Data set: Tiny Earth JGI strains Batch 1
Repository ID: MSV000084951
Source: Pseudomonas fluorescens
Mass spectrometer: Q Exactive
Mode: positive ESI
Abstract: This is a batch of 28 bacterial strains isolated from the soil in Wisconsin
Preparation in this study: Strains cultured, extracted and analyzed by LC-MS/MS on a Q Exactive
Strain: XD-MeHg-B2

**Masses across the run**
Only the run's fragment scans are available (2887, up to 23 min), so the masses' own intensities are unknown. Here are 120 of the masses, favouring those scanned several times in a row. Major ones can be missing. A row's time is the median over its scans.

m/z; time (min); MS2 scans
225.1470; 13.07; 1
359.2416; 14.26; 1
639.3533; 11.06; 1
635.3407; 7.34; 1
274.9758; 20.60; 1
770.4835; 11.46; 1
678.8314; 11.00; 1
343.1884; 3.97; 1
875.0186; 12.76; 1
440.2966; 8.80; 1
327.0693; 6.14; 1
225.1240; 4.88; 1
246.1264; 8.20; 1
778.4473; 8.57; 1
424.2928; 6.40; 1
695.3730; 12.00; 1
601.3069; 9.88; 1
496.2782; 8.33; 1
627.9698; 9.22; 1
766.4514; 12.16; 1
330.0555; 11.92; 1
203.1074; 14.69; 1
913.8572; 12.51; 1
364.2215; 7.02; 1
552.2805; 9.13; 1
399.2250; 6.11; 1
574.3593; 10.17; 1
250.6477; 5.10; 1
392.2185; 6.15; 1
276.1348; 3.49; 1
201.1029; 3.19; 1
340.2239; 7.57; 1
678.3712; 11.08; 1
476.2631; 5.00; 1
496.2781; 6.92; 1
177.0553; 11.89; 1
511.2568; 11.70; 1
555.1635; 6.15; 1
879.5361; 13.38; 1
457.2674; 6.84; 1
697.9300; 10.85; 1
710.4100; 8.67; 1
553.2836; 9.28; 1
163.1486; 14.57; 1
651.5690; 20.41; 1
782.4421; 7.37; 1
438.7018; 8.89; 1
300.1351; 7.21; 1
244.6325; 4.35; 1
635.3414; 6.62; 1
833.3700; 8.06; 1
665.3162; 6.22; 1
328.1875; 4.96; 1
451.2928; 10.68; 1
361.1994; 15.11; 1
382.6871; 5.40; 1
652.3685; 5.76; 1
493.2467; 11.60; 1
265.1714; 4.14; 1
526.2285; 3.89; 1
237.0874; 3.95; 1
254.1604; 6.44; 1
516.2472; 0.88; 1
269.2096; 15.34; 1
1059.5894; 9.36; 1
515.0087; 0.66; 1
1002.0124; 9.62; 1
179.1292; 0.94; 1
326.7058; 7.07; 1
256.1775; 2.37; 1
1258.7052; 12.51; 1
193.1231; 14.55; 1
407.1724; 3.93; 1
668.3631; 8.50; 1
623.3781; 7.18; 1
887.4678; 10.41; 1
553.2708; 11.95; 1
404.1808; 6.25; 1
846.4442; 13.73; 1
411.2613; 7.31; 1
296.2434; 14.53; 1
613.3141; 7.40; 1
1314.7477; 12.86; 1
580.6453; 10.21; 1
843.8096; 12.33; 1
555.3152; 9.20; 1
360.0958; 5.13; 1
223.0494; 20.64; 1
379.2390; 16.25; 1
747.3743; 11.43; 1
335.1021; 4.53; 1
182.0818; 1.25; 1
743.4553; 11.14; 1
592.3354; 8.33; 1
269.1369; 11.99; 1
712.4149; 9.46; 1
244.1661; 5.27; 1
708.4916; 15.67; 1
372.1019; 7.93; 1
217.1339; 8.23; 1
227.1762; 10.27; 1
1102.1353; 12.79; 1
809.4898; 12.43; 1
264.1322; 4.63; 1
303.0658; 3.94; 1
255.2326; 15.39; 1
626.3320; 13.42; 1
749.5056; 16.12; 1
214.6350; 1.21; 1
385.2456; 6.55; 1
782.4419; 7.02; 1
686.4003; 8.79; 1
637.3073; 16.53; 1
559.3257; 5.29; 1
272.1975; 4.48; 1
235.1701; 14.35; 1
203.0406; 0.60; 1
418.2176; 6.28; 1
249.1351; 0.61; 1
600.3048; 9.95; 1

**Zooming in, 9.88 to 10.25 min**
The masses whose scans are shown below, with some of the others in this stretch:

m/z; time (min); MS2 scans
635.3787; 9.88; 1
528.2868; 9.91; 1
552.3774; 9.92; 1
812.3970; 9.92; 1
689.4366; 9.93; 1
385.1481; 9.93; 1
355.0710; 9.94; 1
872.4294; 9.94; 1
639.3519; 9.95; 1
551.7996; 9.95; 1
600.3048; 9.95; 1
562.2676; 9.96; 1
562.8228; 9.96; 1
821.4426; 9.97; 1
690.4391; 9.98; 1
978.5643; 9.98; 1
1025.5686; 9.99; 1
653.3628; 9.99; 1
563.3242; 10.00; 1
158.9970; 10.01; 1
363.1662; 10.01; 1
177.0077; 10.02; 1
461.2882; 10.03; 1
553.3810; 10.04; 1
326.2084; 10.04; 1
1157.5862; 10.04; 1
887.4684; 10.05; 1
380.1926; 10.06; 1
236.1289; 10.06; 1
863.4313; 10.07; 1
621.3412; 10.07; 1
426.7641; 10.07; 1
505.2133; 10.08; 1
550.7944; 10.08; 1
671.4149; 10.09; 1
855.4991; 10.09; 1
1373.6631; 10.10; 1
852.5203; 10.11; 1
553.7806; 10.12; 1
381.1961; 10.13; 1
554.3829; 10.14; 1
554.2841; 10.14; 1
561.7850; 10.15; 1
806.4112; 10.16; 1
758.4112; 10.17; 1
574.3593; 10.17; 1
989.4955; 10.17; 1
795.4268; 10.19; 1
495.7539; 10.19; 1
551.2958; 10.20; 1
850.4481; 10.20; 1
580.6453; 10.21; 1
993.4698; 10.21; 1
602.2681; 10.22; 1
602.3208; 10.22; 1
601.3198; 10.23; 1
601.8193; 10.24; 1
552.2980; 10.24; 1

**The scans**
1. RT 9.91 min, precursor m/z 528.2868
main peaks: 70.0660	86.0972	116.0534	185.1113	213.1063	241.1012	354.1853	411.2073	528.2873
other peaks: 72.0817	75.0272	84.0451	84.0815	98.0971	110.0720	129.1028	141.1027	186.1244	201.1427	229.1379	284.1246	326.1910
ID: Fragments with one fitting formula: 110.0720 C5H8N3+, 86.0972 C5H12N+. Possible markers: 86.0972 (leucine or isoleucine immonium). Ranked ion formulas (unconfirmed): C24H42N5O6S+, score 0.22.

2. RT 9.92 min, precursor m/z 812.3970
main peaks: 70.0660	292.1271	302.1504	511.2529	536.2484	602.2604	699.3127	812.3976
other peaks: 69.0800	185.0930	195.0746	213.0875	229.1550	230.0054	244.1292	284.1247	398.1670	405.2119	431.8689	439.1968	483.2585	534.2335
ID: [M+Na]+ of C41H55N7O9; a weak lead is CCC(C)C(NC(=O)C1CCCN1C(=O)CNC(=O)C1CCCN1C(=O)C(Cc1ccccc1)NC(=O)C1CCCN1C(=O)C(N)Cc1ccc(O)cc1)C(=O)O or something close to it. This scan alone may not settle the call.
Fragment ions:
70.0660 C4H8N+
185.0930 C8H13N2O3+
195.0746 C7H12N2NaO3+
229.1550 C11H21N2O3+
230.0054 C6H4N3O7+
302.1504 C16H20N3O3+
511.2529 C22H35N6O8+
699.3127 C35H44N6NaO8+
812.3976 C41H55N7NaO9+ (precursor)

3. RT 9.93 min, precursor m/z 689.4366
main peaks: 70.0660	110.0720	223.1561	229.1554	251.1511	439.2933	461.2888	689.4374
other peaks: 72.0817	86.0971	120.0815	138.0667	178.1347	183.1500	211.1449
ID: [M+H]+ of C34H56N8O7; a weak lead is CC(C)CC(NC(=O)C1CCCN1C(=O)C(CC(C)C)NC(=O)C1CCCN1C(=O)C(CC(C)C)NC(=O)C(N)Cc1cnc[nH]1)C(=O)O or something close to it.
Structure candidates for C34H56N8O7 [M+H]+, most likely first:
CC(C)CC(NC(=O)C1CCCN1C(=O)C(CC(C)C)NC(=O)C1CCCN1C(=O)C(CC(C)C)NC(=O)C(N)Cc1cnc[nH]1)C(=O)O: 0.31
CC(C)CC(N)C(=O)NC(Cc1cnc[nH]1)C(=O)NC(CC(C)C)C(=O)N1CCCC1C(=O)NC(CC(C)C)C(=O)N1CCCC1C(=O)O: 0.04
not listed: 0.65
Fragment ions:
70.0660 C4H8N+
72.0817 C4H10N+
86.0971 C5H12N+
110.0720 C5H8N3+
178.1347 C10H16N3+
183.1500 C10H19N2O+
211.1449 C11H19N2O2+
223.1561 C11H19N4O+
229.1554 C11H21N2O3+
251.1511 C12H19N4O2+
461.2888 C23H37N6O4+
689.4374 C34H57N8O7+ (precursor)

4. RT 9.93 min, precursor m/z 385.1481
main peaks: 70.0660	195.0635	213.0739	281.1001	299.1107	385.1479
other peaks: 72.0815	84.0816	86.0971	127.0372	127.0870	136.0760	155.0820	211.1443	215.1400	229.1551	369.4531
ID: Fragments with one fitting formula: 155.0820 C7H11N2O2+, 86.0971 C5H12N+. Ranked ion formulas (unconfirmed): C14H21N6O7+, score 0.12.

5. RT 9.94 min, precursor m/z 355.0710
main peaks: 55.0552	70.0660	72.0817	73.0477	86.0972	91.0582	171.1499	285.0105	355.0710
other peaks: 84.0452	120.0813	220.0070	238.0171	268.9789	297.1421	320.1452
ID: Reads as metal adduct ion. This scan alone may not settle the call.

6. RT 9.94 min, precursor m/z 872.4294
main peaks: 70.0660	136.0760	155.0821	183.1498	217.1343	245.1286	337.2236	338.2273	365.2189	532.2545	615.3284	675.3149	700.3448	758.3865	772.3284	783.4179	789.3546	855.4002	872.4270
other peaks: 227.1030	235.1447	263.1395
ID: Fragments with one fitting formula: 155.0821 C7H11N2O2+, 136.0760 C8H10NO+. Possible markers: 136.0760 (tyrosine immonium).

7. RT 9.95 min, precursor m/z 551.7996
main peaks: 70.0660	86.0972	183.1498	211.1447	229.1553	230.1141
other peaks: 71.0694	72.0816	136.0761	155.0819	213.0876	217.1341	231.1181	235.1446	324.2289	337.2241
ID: Fragments with one fitting formula: 155.0819 C7H11N2O2+, 136.0761 C8H10NO+, 86.0972 C5H12N+. Possible markers: 86.0972 (leucine or isoleucine immonium).

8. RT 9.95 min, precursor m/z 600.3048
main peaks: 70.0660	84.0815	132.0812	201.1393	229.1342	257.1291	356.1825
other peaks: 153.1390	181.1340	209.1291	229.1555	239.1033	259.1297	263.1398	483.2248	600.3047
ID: C30H42N5O8+; most likely C30H41N5O8 as [M+H]+. No structure assigned.
Fragment ions:
70.0660 C4H8N+
84.0815 C5H10N+
132.0812 C9H10N+
153.1390 C9H17N2+
201.1393 C13H17N2+
209.1291 C11H17N2O2+
229.1342 C14H17N2O+
229.1555 C11H21N2O3+
239.1033 C11H15N2O4+
257.1291 C15H17N2O2+
263.1398 C14H19N2O3+
356.1825 C16H26N3O6+
600.3047 C30H42N5O8+ (precursor)

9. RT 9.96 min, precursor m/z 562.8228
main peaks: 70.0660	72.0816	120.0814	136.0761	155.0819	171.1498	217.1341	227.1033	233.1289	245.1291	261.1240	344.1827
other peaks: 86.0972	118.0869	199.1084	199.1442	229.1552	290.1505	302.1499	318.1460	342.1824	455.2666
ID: Fragments with one fitting formula: 171.1498 C9H19N2O+, 155.0819 C7H11N2O2+, 136.0761 C8H10NO+, 120.0814 C8H10N+, 118.0869 C5H12NO2+, 86.0972 C5H12N+. Possible markers: 136.0761 (tyrosine immonium), 120.0814 (phenylalanine immonium).

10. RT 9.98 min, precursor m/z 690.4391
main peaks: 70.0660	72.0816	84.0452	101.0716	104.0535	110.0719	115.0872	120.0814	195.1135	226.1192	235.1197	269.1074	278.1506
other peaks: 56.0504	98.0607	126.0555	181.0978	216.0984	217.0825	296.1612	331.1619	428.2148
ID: C34H57N8O7+; most likely C34H56N8O7 as [M+H]+. No structure assigned. What was isolated is the M+1 isotope of that ion.

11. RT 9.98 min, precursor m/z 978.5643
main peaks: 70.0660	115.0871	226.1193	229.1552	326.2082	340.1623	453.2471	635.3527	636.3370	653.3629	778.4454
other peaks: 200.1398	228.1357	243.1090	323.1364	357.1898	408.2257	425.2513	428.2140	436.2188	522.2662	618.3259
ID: C45H76N11O13+; most likely C45H75N11O13 as [M+H]+. No structure assigned.
Fragment ions:
70.0660 C4H8N+
115.0871 C5H11N2O+
226.1193 C10H16N3O3+
228.1357 C10H18N3O3+
229.1552 C11H21N2O3+
326.2082 C16H28N3O4+
778.4454 C31H60N11O12+

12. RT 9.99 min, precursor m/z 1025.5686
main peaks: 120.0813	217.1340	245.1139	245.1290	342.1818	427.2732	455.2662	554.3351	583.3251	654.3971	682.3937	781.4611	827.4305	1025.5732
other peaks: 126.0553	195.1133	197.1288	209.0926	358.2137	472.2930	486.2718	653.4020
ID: Tentative composition C50H77N10O13+.
Fragment ions:
120.0813 C8H10N+
126.0553 C6H8NO2+
195.1133 C10H15N2O2+
197.1288 C10H17N2O2+
209.0926 C10H13N2O3+
217.1340 C13H17N2O+
245.1139 C10H17N2O5+
245.1290 C14H17N2O2+
342.1818 C19H24N3O3+
358.2137 C20H28N3O3+
1025.5732 C50H77N10O13+ (precursor)

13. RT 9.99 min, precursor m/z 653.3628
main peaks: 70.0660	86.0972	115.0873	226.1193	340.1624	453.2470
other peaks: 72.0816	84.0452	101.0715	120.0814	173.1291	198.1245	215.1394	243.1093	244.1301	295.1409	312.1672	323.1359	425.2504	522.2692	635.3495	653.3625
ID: C29H49N8O9+; most likely C29H48N8O9 as [M+H]+. No structure assigned.
Fragment ions:
70.0660 C4H8N+
72.0816 C4H10N+
84.0452 C4H6NO+
86.0972 C5H12N+
101.0715 C4H9N2O+
115.0873 C5H11N2O+
120.0814 C8H10N+
173.1291 C8H17N2O2+
198.1245 C9H16N3O2+
215.1394 C10H19N2O3+
226.1193 C10H16N3O3+
243.1093 C9H15N4O4+
244.1301 C10H18N3O4+
295.1409 C13H19N4O4+
323.1359 C14H19N4O5+
425.2504 C18H37N2O9+
453.2470 C20H33N6O6+
522.2692 C23H36N7O7+
653.3625 C29H49N8O9+ (precursor)

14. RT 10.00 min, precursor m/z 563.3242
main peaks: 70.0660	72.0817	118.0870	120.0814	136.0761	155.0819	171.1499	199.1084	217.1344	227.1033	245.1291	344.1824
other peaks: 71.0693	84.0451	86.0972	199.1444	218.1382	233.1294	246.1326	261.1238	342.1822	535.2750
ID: Fragments with one fitting formula: 171.1499 C9H19N2O+, 155.0819 C7H11N2O2+, 136.0761 C8H10NO+, 120.0814 C8H10N+, 118.0870 C5H12NO2+, 84.0451 C4H6NO+. Possible markers: 136.0761 (tyrosine immonium), 120.0814 (phenylalanine immonium).

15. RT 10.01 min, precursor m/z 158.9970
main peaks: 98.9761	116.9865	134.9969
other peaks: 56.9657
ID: Reads as inorganic or metal-containing ion.

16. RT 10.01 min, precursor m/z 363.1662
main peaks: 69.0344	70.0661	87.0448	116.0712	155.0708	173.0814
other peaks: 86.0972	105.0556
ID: Fragments with one fitting formula: 173.0814 C8H13O4+, 155.0708 C8H11O3+, 116.0712 C5H10NO2+, 87.0448 C4H7O2+, 86.0972 C5H12N+.

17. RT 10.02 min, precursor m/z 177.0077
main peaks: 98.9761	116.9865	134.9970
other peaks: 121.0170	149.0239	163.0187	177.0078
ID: Reads as calcium adduct ion (CaC4H9O5+).

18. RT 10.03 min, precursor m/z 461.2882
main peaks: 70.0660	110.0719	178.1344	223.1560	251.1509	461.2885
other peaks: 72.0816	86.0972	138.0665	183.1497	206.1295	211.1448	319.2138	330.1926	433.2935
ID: Fragments with one fitting formula: 138.0665 C6H8N3O+, 110.0719 C5H8N3+, 86.0972 C5H12N+. Possible markers: 110.0719 (histidine immonium). Ranked ion formulas (unconfirmed): C23H37N6O4+, score 0.19.

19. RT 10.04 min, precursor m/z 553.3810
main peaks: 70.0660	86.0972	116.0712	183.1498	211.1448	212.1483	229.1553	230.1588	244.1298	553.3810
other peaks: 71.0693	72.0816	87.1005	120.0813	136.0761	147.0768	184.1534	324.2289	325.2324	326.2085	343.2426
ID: C28H50N5O6+; most likely C28H49N5O6 as [M+H]+. No structure assigned. What was isolated is the M+1 isotope of that ion.

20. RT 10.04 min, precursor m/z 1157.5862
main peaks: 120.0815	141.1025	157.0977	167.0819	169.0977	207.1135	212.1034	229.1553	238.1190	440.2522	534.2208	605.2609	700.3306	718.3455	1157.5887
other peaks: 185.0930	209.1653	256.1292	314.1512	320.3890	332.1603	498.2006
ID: Fragments with one fitting formula: 169.0977 C8H13N2O2+, 167.0819 C8H11N2O2+, 157.0977 C7H13N2O2+, 141.1025 C7H13N2O+, 120.0815 C8H10N+. Possible markers: 120.0815 (phenylalanine immonium).

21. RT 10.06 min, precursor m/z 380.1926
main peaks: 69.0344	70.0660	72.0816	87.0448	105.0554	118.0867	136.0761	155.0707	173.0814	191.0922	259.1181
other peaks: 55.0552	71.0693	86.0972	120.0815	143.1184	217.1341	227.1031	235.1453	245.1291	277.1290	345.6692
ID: Composition C16H30NO9+; not identified further.
Fragment ions:
55.0552 C4H7+
69.0344 C4H5O+
87.0448 C4H7O2+
105.0554 C4H9O3+
155.0707 C8H11O3+
173.0814 C8H13O4+
191.0922 C8H15O5+
259.1181 C12H19O6+
277.1290 C12H21O7+

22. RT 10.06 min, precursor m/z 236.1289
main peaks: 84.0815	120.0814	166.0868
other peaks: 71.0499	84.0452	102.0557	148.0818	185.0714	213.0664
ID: Phe-C4:0, C13H17NO3, [M+H]+, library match (level 2). SMILES CCCC(=O)NC(Cc1ccccc1)C(=O)O.
Fragment ions:
71.0499 C4H7O+ (piece *C(=O)CCC)
120.0814 C8H10N+ phenylalanine immonium
166.0868 C9H12NO2+ (piece *NC(Cc1ccccc1)C(=O)O)

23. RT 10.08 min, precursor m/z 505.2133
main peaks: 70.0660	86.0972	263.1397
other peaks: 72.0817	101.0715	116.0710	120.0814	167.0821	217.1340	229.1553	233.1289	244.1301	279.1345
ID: C24H33N4O6S+; most likely C24H32N4O6S as [M+H]+. No structure assigned. Likely class: Carboxylic acids and derivatives.
Fragment ions:
70.0660 C4H8N+
86.0972 C5H12N+
167.0821 C8H11N2O2+
217.1340 C13H17N2O+
263.1397 C14H19N2O3+
279.1345 C14H19N2O4+

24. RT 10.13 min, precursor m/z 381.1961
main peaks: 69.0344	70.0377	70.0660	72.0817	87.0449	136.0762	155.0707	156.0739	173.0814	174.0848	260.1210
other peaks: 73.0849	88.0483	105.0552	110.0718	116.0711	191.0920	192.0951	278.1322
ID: Tentative composition C16H30NO9+. What was isolated is the M+1 isotope of that ion.

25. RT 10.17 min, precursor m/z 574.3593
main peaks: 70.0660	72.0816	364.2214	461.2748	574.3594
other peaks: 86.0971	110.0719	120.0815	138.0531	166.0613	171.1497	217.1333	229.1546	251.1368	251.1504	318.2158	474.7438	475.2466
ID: C28H49N5NaO6+; most likely C28H49N5O6 as [M+Na]+. No structure assigned. This ion alone may not settle the call.
Fragment ions:
70.0660 C4H8N+
72.0816 C4H10N+
86.0971 C5H12N+
110.0719 C5H8N3+
120.0815 C8H10N+
171.1497 C9H19N2O+
318.2158 C16H29N3NaO2+
461.2748 C22H38N4NaO5+
574.3594 C28H49N5NaO6+ (precursor)

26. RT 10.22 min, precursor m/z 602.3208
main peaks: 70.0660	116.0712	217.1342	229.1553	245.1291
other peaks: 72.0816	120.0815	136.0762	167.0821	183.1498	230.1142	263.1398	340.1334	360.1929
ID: C30H44N5O8+; most likely C30H43N5O8 as [M+H]+. No structure assigned.
Fragment ions:
70.0660 C4H8N+
72.0816 C4H10N+
116.0712 C5H10NO2+
167.0821 C8H11N2O2+
217.1342 C13H17N2O+
229.1553 C11H21N2O3+
230.1142 C9H16N3O4+
245.1291 C14H17N2O2+
263.1398 C14H19N2O3+
360.1929 C19H26N3O4+

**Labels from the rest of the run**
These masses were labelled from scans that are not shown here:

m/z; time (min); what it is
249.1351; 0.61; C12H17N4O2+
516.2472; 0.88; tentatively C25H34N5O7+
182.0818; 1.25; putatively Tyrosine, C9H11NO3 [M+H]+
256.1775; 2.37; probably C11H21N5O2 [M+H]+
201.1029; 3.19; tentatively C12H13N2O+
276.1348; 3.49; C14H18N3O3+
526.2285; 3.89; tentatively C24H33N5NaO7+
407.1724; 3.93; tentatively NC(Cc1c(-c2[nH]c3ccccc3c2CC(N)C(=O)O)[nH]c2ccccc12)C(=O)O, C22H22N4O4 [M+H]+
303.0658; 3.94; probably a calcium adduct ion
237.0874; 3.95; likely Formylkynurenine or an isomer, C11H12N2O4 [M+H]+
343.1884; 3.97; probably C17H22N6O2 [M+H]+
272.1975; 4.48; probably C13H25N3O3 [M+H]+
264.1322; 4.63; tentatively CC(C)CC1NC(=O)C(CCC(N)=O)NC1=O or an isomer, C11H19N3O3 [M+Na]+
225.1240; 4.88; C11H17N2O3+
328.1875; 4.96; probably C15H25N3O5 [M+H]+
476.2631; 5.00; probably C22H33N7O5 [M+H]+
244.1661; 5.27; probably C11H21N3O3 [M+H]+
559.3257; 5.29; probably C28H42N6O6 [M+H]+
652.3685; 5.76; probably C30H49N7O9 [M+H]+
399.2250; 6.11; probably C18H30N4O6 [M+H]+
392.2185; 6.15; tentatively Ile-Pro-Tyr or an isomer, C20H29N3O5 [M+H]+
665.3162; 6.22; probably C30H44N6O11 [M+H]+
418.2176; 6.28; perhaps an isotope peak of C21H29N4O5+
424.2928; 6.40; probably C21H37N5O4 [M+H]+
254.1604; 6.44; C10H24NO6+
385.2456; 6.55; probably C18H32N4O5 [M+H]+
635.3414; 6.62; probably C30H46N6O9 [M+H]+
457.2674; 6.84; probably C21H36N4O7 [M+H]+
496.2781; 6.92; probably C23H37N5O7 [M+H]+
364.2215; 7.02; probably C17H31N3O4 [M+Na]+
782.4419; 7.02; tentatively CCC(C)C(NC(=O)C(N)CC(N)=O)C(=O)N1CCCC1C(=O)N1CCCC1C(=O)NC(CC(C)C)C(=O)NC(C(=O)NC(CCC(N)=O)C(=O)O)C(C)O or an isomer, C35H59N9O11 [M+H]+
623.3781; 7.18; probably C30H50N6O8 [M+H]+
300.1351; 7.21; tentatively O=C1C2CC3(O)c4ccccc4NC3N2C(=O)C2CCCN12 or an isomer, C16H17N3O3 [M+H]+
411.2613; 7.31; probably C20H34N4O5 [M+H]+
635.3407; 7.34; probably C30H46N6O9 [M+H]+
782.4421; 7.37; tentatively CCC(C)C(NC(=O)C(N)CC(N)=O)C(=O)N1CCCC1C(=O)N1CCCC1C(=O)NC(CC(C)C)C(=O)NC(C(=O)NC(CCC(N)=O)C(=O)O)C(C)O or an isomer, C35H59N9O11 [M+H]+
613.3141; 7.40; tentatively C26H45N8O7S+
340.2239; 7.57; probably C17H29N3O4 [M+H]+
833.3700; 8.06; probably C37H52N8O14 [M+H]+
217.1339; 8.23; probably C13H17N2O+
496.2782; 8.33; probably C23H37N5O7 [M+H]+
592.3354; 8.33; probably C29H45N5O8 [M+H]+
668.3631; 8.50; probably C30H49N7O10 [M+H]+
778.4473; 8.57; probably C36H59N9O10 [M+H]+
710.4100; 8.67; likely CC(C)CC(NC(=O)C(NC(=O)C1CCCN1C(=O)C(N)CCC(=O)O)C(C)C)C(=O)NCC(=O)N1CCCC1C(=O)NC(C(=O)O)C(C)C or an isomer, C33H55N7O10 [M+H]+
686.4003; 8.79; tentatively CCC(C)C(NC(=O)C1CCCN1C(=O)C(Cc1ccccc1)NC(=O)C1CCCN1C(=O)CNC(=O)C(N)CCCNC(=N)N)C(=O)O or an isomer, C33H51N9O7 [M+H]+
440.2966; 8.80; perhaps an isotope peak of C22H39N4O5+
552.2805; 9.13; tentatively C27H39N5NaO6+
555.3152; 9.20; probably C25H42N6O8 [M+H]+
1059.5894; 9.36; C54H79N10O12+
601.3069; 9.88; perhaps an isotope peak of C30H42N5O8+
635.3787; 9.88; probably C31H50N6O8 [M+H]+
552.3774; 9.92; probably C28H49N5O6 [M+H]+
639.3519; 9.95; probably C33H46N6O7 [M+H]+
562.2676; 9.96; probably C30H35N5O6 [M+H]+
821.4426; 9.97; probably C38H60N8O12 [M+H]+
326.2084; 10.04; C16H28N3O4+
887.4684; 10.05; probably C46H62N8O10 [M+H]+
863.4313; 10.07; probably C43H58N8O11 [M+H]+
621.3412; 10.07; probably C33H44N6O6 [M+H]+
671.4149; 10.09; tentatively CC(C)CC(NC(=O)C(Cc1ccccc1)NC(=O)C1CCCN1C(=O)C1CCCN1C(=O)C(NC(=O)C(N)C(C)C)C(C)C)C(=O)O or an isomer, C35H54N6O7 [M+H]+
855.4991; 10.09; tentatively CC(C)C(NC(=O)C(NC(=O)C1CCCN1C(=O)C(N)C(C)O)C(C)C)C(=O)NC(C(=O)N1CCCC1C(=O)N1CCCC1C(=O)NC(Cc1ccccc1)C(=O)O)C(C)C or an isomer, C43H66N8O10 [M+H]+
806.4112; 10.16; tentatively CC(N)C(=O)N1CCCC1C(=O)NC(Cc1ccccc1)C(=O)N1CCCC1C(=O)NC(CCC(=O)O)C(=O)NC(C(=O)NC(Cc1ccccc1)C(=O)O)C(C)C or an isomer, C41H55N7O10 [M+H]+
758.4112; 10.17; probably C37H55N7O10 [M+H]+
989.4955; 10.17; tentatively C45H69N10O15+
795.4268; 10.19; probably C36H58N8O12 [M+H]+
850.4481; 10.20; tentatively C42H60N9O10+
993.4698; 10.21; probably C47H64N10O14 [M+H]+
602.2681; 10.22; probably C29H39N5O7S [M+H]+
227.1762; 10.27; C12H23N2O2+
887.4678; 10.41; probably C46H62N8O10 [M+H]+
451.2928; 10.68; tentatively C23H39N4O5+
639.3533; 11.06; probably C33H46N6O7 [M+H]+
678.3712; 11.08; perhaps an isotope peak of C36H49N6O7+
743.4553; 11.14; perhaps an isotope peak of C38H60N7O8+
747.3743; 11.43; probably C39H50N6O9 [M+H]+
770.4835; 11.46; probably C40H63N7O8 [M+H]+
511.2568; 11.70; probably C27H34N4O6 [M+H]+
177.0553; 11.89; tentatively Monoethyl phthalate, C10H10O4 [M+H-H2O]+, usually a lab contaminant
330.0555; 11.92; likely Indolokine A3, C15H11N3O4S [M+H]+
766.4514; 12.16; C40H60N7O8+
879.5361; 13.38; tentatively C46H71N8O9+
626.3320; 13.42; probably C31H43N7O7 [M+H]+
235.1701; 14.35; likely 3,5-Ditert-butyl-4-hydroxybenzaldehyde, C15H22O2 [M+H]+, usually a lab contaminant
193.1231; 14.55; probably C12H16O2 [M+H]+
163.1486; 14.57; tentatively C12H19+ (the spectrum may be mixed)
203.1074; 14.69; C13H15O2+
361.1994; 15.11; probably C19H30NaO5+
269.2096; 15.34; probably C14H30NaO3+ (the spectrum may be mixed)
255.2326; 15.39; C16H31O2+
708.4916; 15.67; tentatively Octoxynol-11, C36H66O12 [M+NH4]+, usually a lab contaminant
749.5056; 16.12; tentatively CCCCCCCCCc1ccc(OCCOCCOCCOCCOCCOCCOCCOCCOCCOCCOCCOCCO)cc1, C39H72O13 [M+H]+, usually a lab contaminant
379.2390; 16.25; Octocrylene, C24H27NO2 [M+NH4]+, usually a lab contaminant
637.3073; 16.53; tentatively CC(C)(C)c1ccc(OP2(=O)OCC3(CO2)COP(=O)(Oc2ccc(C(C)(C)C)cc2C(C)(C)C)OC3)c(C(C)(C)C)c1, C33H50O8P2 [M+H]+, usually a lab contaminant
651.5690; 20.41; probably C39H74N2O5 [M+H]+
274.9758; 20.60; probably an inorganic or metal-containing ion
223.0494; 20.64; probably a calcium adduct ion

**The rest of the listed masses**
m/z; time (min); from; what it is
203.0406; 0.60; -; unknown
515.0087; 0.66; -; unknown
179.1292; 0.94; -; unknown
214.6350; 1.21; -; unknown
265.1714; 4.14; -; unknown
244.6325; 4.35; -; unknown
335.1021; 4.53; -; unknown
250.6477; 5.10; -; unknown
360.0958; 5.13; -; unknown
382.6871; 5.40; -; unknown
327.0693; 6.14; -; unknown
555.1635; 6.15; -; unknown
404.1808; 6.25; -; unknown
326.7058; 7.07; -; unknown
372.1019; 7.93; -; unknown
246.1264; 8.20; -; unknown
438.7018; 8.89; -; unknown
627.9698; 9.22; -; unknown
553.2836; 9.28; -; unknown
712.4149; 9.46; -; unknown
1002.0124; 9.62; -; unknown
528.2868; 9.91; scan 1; unknown
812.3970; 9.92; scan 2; tentatively CCC(C)C(NC(=O)C1CCCN1C(=O)CNC(=O)C1CCCN1C(=O)C(Cc1ccccc1)NC(=O)C1CCCN1C(=O)C(N)Cc1ccc(O)cc1)C(=O)O or an isomer, C41H55N7O9 [M+Na]+
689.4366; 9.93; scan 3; tentatively CC(C)CC(NC(=O)C1CCCN1C(=O)C(CC(C)C)NC(=O)C1CCCN1C(=O)C(CC(C)C)NC(=O)C(N)Cc1cnc[nH]1)C(=O)O or an isomer, C34H56N8O7 [M+H]+
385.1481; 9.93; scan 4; unknown
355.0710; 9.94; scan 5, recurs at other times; probably a metal adduct ion (perhaps background, or a peak's tail)
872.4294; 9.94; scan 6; unknown
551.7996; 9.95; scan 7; unknown
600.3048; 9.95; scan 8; probably C30H41N5O8 [M+H]+
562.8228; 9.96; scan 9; unknown
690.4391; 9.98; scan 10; perhaps an isotope peak of C34H57N8O7+
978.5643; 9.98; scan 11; probably C45H75N11O13 [M+H]+
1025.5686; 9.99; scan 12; tentatively C50H77N10O13+
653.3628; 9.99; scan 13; probably C29H48N8O9 [M+H]+
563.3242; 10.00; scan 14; unknown
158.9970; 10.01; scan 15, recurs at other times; probably an inorganic or metal-containing ion (perhaps background, or a peak's tail)
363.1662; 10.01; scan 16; unknown
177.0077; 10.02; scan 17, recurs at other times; probably a calcium adduct ion (perhaps background, or a peak's tail)
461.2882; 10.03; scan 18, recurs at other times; unknown (perhaps background, or a peak's tail)
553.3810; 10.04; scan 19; perhaps an isotope peak of C28H50N5O6+
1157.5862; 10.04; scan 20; unknown
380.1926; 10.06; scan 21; C16H30NO9+
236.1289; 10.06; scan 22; putatively Phe-C4:0, C13H17NO3 [M+H]+
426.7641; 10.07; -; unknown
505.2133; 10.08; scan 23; probably C24H32N4O6S [M+H]+
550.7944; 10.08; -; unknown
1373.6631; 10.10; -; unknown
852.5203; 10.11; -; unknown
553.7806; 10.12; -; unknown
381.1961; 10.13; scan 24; perhaps an isotope peak of C16H30NO9+
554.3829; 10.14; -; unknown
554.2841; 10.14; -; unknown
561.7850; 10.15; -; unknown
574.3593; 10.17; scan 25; probably C28H49N5O6 [M+Na]+
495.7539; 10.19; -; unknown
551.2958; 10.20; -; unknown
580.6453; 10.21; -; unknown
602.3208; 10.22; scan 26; probably C30H43N5O8 [M+H]+
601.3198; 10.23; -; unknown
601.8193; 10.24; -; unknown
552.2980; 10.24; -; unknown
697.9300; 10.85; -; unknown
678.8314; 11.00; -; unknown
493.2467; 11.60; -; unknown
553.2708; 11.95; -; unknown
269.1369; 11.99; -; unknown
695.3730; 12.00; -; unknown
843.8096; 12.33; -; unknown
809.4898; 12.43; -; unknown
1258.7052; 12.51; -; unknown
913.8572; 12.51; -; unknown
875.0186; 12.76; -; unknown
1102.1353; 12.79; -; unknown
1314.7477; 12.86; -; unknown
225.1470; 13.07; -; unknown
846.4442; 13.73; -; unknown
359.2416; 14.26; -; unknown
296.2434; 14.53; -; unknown